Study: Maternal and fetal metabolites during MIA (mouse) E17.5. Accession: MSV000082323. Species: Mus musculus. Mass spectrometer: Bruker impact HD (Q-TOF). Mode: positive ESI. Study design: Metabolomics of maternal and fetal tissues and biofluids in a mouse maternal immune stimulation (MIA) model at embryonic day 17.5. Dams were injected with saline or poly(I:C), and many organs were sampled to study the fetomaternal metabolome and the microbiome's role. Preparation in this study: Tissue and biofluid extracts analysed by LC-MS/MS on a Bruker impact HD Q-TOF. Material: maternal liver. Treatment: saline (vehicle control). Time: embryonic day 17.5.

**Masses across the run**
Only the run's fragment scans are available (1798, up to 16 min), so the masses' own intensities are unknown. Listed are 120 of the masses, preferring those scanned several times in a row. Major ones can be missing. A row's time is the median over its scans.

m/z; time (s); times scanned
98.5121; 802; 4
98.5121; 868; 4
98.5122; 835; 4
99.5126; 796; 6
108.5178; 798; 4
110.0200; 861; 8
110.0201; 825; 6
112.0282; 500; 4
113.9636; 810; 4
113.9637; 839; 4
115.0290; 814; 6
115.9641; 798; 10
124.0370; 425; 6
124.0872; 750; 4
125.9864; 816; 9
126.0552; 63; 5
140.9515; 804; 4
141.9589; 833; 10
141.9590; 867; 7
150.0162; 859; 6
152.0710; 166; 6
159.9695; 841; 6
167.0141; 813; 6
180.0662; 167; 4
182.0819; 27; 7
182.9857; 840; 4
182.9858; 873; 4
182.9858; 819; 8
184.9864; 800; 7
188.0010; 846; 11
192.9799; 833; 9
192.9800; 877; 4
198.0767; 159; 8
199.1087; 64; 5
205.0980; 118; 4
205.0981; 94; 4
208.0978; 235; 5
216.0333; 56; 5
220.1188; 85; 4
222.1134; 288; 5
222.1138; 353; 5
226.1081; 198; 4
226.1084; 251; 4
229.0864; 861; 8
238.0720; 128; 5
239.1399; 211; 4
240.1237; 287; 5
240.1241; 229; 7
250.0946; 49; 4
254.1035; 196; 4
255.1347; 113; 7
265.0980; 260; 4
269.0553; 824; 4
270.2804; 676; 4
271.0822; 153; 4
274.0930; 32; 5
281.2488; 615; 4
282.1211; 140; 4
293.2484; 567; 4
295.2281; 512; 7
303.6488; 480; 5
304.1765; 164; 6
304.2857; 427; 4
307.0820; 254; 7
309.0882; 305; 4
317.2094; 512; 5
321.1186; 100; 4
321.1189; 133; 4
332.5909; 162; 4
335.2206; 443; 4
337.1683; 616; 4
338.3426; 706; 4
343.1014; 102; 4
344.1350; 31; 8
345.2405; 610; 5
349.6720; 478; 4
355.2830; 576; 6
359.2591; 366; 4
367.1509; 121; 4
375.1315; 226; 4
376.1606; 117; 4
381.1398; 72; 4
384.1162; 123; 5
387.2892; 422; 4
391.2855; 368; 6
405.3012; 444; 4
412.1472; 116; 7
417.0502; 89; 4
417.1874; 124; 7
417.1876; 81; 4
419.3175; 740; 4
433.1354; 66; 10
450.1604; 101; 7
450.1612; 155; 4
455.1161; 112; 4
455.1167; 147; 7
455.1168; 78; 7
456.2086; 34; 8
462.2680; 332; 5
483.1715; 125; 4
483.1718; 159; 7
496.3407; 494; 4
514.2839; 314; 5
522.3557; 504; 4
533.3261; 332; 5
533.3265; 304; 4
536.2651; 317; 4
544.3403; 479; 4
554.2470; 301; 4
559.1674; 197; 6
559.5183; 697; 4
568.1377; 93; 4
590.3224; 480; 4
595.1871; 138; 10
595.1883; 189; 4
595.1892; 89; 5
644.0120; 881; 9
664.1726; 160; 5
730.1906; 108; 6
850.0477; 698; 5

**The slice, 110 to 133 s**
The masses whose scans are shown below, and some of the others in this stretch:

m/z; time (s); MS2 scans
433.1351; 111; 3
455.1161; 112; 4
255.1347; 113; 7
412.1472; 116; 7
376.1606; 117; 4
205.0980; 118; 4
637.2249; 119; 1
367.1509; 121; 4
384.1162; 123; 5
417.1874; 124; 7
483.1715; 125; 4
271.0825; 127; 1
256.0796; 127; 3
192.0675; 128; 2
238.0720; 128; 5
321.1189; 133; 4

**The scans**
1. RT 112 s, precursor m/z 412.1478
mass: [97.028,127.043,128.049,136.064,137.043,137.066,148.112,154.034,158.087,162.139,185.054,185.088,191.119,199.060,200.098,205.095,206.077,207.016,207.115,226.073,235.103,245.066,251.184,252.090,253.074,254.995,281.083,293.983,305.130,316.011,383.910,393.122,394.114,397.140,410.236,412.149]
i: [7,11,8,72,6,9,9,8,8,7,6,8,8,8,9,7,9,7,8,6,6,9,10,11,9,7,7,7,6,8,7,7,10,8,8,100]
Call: Tentative composition C16H22N5O8+. Another ion of the same compound would help confirm this.
Fragment ions: 97.028 C5H5O2+ | 136.064 C7H8N2O+• | 148.112 C10H14N+ | 154.034 C3H8NO6+ | 191.119 C11H15N2O+ | 199.060 C9H11O5+ | 206.077 C6H12N3O5+ | 226.073 C11H8N5O+ | 235.103 C7H15N4O5+ | 245.066 C10H13O7+ | 252.090 C15H12N2O2+• | 394.114 C16H18N4O8+• | 412.149 C16H22N5O8+ (precursor)

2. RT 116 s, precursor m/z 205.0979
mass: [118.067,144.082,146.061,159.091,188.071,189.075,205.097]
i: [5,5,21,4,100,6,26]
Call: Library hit: Tryptophan; C11H12N2O2; [M+H]+; NC(Cc1c[nH]c2ccccc12)C(=O)O. Alternative with the same formula: O=C(O)CNCc1c[nH]c2ccccc12. Compound class: Indoles and derivatives.
Fragment ions: 144.082 C10H10N+ loss of CH3NO2 | 146.061 C9H8NO+ loss of C2H5NO | 159.091 C10H11N2+ loss of CH2O2 | 188.071 C11H10NO2+ loss of NH3 | 205.097 C11H13N2O2+ (precursor)

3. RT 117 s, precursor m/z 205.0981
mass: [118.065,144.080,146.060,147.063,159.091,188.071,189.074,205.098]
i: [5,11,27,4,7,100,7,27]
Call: Tryptophan, C11H12N2O2, [M+H]+, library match (level 2). SMILES NC(Cc1c[nH]c2ccccc12)C(=O)O Ambiguous: O=C(O)CNCc1c[nH]c2ccccc12 fits too.
Fragment ions: 118.065 C8H8N+ loss of C3H5NO2 | 144.080 C10H10N+ loss of CH3NO2 | 146.060 C9H8NO+ loss of C2H5NO | 188.071 C11H10NO2+ loss of NH3 | 205.098 C11H13N2O2+ (precursor)

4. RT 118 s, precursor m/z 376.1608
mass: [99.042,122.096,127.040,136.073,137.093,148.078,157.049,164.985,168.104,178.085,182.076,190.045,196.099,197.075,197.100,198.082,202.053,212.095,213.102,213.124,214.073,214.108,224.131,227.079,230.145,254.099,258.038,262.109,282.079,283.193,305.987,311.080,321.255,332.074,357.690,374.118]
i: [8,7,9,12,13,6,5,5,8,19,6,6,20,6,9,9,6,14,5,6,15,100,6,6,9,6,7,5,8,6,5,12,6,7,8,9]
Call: Tentatively Simmondsin, COC1CC(OC2OC(CO)C(O)C(O)C2O)C(=CC#N)C(O)C1OC or a related isomer (C16H25NO9, [M+H]+).
Fragment ions: 122.096 C8H12N+ | 157.049 C7H9O4+ | 214.108 C10H16NO4+ | 262.109 C14H16NO4+

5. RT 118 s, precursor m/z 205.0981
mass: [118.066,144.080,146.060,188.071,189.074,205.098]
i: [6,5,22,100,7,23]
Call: [M+H]+ of Tryptophan (C11H12N2O2); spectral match. NC(Cc1c[nH]c2ccccc12)C(=O)O Could also be O=C(O)CNCc1c[nH]c2ccccc12.
Fragment ions: 118.066 C8H8N+ loss of C3H5NO2 | 146.060 C9H8NO+ loss of C2H5NO | 188.071 C11H10NO2+ loss of NH3 | 205.098 C11H13N2O2+ (precursor)

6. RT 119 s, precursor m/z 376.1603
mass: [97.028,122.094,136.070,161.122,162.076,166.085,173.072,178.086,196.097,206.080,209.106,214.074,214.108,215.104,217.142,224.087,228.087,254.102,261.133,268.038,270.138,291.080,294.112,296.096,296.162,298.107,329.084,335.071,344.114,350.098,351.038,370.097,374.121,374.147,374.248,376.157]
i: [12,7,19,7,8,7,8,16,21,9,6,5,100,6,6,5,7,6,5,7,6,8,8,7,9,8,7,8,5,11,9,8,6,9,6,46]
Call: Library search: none. Candidate ion formulas, none certain: C16H26NO9+, score 0.35. Mass differences fit C6H10O5 to 214.108, C6H12O6 to 196.097.

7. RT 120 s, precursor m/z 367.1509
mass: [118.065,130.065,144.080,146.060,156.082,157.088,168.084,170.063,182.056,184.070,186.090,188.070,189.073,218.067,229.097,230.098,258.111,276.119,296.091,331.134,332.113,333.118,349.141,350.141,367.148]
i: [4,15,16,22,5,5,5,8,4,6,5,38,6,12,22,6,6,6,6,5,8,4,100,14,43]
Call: [M+H]+ of C17H22N2O7; probably 1-beta-D-Glucopyranosyl-L-tryptophan, NC(Cc1cn(C2OC(CO)C(O)C(O)C2O)c2ccccc12)C(=O)O or a near isomer.
Fragment ions: 118.065 C8H8N+ | 130.065 C9H8N+ | 144.080 C10H10N+ | 146.060 C9H8NO+ | 188.070 C11H10NO2+ | 218.067 C8H12NO6+ | 229.097 C13H13N2O2+ | 296.091 C17H14NO4+ | 332.113 C17H18NO6+ loss of H2O + NH3 | 349.141 C17H21N2O6+ loss of H2O | 367.148 C17H23N2O7+ (precursor)

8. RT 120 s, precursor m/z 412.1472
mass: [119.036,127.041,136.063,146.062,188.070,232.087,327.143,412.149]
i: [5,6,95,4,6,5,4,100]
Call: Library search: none. No confident formula.

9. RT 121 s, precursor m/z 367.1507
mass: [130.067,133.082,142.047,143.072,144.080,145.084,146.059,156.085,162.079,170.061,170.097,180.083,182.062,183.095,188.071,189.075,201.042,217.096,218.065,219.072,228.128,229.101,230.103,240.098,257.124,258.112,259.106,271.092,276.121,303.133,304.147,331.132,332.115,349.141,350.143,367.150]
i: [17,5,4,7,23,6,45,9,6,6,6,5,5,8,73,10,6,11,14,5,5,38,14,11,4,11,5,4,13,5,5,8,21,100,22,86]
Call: [M+H]+ of C17H22N2O7; probably 1-beta-D-Glucopyranosyl-L-tryptophan, NC(Cc1cn(C2OC(CO)C(O)C(O)C2O)c2ccccc12)C(=O)O or a near isomer.
Fragment ions: 144.080 C10H10N+ | 170.061 C11H8NO+ | 170.097 C12H12N+ | 188.071 C11H10NO2+ | 217.096 C12H13N2O2+ | 218.065 C8H12NO6+ | 258.112 C15H16NO3+ | 271.092 C11H15N2O6+ loss of C6H8O | 332.115 C17H18NO6+ loss of H2O + NH3 | 349.141 C17H21N2O6+ loss of H2O | 367.150 C17H23N2O7+ (precursor)
Candidates for C17H22N2O7 [M+H]+, with the chance of each: 1-beta-D-Glucopyranosyl-L-tryptophan, NC(Cc1cn(C2OC(CO)C(O)C(O)C2O)c2ccccc12)C(=O)O: 10% | Tryptophan 2-C-mannoside, NC(Cc1c(C2OC(CO)C(O)C(O)C2O)[nH]c2ccccc12)C(=O)O: 10% | other: 80%

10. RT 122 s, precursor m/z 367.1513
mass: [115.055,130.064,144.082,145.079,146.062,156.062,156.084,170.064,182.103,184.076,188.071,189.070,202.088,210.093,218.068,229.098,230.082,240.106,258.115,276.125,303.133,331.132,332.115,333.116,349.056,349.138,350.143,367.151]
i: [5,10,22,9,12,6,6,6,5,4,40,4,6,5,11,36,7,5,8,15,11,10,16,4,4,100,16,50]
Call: [M+H]+ of C17H22N2O7; probably 1-beta-D-Glucopyranosyl-L-tryptophan, NC(Cc1cn(C2OC(CO)C(O)C(O)C2O)c2ccccc12)C(=O)O or a near isomer. A better scan would help confirm this.
Fragment ions: 115.055 C9H7+ | 130.064 C9H8N+ | 182.103 C6H16NO5+ | 184.076 C12H10NO+ | 188.071 C11H10NO2+ | 189.070 C15H9+ | 229.098 C13H13N2O2+ | 230.082 C13H12NO3+ | 276.125 C15H18NO4+ loss of C2H5NO3 | 303.133 C16H19N2O4+ loss of CH2O2 + H2O | 349.138 C17H21N2O6+ loss of H2O | 367.151 C17H23N2O7+ (precursor)
Candidates for C17H22N2O7 [M+H]+, with the chance of each: 1-beta-D-Glucopyranosyl-L-tryptophan, NC(Cc1cn(C2OC(CO)C(O)C(O)C2O)c2ccccc12)C(=O)O: 10% | Tryptophan 2-C-mannoside, NC(Cc1c(C2OC(CO)C(O)C(O)C2O)[nH]c2ccccc12)C(=O)O: 9% | other: 81%

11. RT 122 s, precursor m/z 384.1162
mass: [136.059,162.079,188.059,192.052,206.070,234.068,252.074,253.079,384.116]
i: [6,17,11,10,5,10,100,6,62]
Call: Level 2: S-N6-succinyladenosine | C14H17N5O8 | [M+H]+ | O=C(O)CC(Nc1ncnc2c1ncn2C1OC(CO)C(O)C1O)C(=O)O. (Purine nucleosides).
Fragment ions: 162.079 C9H10N2O+• | 188.059 C10H8N2O2+• | 192.052 C7H6N5O2+ | 384.116 C14H18N5O8+ (precursor)

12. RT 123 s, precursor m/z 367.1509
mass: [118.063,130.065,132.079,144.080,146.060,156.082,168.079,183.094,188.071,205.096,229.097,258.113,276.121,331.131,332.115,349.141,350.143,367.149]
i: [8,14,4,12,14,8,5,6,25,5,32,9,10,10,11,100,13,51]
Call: [M+H]+ of C17H22N2O7; probably 1-beta-D-Glucopyranosyl-L-tryptophan, NC(Cc1cn(C2OC(CO)C(O)C(O)C2O)c2ccccc12)C(=O)O or a near isomer.
Fragment ions: 130.065 C9H8N+ | 144.080 C10H10N+ | 146.060 C9H8NO+ | 188.071 C11H10NO2+ | 229.097 C13H13N2O2+ | 258.113 C15H16NO3+ | 331.131 C17H19N2O5+ loss of 2 H2O | 332.115 C17H18NO6+ loss of H2O + NH3 | 349.141 C17H21N2O6+ loss of H2O | 367.149 C17H23N2O7+ (precursor)

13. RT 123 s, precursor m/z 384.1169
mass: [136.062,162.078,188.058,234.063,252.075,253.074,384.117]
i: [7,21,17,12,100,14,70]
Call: Level 3: C14H17N5O8 | [M+H]+ | S-N6-succinyladenosine or isomer | O=C(O)CC(Nc1ncnc2c1ncn2C1OC(CO)C(O)C1O)C(=O)O.
Fragment ions: 136.062 C5H6N5+ | 162.078 C7H8N5+ | 188.058 C8H6N5O+ | 234.063 C9H8N5O3+ | 252.075 C11H12N2O5+•

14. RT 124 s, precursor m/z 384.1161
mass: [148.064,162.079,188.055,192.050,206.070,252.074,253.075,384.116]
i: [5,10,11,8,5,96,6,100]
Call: Neutral formula C14H17N5O8 ([M+H]+); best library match S-N6-succinyladenosine, SMILES O=C(O)CC(Nc1ncnc2c1ncn2C1OC(CO)C(O)C1O)C(=O)O.
Fragment ions: 162.079 C9H10N2O+• | 188.055 C7H10NO5+ | 192.050 C6H10NO6+ | 384.116 C14H18N5O8+ (precursor)

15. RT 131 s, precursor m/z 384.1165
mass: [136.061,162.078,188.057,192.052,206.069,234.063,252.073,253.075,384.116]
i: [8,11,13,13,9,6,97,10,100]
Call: [M+H]+ of S-N6-succinyladenosine (C14H17N5O8); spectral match. O=C(O)CC(Nc1ncnc2c1ncn2C1OC(CO)C(O)C1O)C(=O)O.
Fragment ions: 136.061 C4H10NO4+ | 162.078 C7H8N5+ | 188.057 C8H6N5O+ | 192.052 C7H6N5O2+ | 234.063 C9H8N5O3+ | 252.073 C9H10N5O4+ | 384.116 C14H18N5O8+ (precursor)

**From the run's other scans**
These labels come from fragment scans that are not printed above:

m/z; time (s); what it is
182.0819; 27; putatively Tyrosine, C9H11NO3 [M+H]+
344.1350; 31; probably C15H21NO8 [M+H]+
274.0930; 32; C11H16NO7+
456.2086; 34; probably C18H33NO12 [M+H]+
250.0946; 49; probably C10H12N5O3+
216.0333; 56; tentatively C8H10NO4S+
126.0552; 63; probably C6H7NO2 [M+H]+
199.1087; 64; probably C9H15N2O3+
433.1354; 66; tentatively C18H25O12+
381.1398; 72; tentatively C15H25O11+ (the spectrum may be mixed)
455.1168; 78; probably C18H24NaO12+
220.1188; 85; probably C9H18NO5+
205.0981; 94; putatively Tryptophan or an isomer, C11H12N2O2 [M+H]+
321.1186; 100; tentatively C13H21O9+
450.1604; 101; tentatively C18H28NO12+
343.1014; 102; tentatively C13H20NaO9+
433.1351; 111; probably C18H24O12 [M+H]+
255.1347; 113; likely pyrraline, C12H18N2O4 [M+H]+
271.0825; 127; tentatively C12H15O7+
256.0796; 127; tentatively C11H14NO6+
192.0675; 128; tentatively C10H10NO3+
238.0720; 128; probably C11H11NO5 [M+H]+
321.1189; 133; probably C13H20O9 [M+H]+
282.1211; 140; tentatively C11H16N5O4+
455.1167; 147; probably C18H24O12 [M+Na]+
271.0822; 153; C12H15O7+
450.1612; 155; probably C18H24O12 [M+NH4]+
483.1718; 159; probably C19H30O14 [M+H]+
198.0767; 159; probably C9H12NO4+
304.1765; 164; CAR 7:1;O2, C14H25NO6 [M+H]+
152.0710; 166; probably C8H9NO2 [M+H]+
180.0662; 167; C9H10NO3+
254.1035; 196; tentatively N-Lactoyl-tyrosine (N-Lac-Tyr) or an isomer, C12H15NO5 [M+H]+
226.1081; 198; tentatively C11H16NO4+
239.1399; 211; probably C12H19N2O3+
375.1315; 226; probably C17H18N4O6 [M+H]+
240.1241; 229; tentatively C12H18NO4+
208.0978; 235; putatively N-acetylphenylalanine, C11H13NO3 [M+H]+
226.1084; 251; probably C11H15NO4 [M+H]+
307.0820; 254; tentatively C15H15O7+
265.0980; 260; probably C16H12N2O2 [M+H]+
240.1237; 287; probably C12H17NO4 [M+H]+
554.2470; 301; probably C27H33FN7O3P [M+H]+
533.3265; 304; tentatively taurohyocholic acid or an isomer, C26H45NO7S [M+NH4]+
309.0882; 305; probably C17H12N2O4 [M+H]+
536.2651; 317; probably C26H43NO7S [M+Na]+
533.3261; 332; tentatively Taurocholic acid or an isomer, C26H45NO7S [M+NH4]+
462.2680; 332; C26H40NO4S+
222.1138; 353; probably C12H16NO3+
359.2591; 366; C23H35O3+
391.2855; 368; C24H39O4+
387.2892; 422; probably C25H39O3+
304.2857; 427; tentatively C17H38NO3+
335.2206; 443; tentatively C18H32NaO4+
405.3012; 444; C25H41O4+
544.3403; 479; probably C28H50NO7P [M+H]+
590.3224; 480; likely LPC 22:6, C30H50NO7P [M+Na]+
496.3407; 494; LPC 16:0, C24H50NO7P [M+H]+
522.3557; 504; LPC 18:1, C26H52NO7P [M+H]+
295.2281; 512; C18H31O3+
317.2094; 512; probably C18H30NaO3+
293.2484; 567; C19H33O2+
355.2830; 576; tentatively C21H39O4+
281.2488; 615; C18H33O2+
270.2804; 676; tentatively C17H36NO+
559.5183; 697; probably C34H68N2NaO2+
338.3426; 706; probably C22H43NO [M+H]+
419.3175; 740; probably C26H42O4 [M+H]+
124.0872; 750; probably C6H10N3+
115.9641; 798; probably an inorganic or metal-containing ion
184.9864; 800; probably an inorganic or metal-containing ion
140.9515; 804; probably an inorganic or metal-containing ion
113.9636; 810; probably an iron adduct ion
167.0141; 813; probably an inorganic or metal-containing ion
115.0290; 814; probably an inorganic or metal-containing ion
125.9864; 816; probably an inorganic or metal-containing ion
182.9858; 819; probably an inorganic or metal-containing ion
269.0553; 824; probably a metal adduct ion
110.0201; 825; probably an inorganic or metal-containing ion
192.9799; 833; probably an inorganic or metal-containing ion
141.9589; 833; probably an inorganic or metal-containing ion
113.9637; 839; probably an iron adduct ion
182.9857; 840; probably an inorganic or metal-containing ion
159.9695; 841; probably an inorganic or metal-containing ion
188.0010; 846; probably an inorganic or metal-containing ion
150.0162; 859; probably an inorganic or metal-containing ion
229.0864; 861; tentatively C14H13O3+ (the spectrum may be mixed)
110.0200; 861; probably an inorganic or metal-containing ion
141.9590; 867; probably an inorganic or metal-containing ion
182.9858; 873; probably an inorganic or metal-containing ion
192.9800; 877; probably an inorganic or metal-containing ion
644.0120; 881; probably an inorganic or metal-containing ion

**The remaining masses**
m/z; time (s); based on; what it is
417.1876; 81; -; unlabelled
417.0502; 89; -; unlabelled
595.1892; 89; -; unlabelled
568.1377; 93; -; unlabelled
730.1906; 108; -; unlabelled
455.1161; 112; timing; probably [M+Na]+ of the molecule that gives 433.1351 (C18H24O12)
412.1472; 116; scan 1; tentatively C16H22N5O8+
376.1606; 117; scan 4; tentatively Simmondsin or an isomer, C16H25NO9 [M+H]+
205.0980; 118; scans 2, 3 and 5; putatively Tryptophan or an isomer, C11H12N2O2 [M+H]+
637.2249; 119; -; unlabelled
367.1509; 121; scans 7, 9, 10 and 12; likely 1-beta-D-Glucopyranosyl-L-tryptophan or an isomer, C17H22N2O7 [M+H]+
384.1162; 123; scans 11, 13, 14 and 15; putatively S-N6-succinyladenosine, C14H17N5O8 [M+H]+
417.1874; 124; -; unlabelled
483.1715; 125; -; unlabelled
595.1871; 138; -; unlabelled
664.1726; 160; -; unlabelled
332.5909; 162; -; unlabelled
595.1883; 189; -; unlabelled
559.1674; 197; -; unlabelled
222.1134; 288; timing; probably [M+H-H2O]+ of the molecule that gives 240.1237 (C12H17NO4)
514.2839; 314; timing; probably [M+H]+ of the molecule that gives 536.2651 (C26H43NO7S)
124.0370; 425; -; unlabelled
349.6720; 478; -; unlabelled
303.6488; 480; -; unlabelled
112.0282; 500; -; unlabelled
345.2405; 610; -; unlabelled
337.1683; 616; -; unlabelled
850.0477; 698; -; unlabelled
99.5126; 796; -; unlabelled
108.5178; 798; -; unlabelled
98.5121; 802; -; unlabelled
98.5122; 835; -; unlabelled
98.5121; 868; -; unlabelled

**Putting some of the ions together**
- At 111 s, 2 masses probably come from one molecule, C18H24O12: 433.1351 [M+H]+ and 455.1161 [M+Na]+.
- At 287 s, 2 masses probably come from one molecule, C12H17NO4: 240.1237 [M+H]+ and 222.1134 [M+H-H2O]+.
- At 317 s, 2 masses probably come from one molecule, C26H43NO7S: 536.2651 [M+Na]+ and 514.2839 [M+H]+.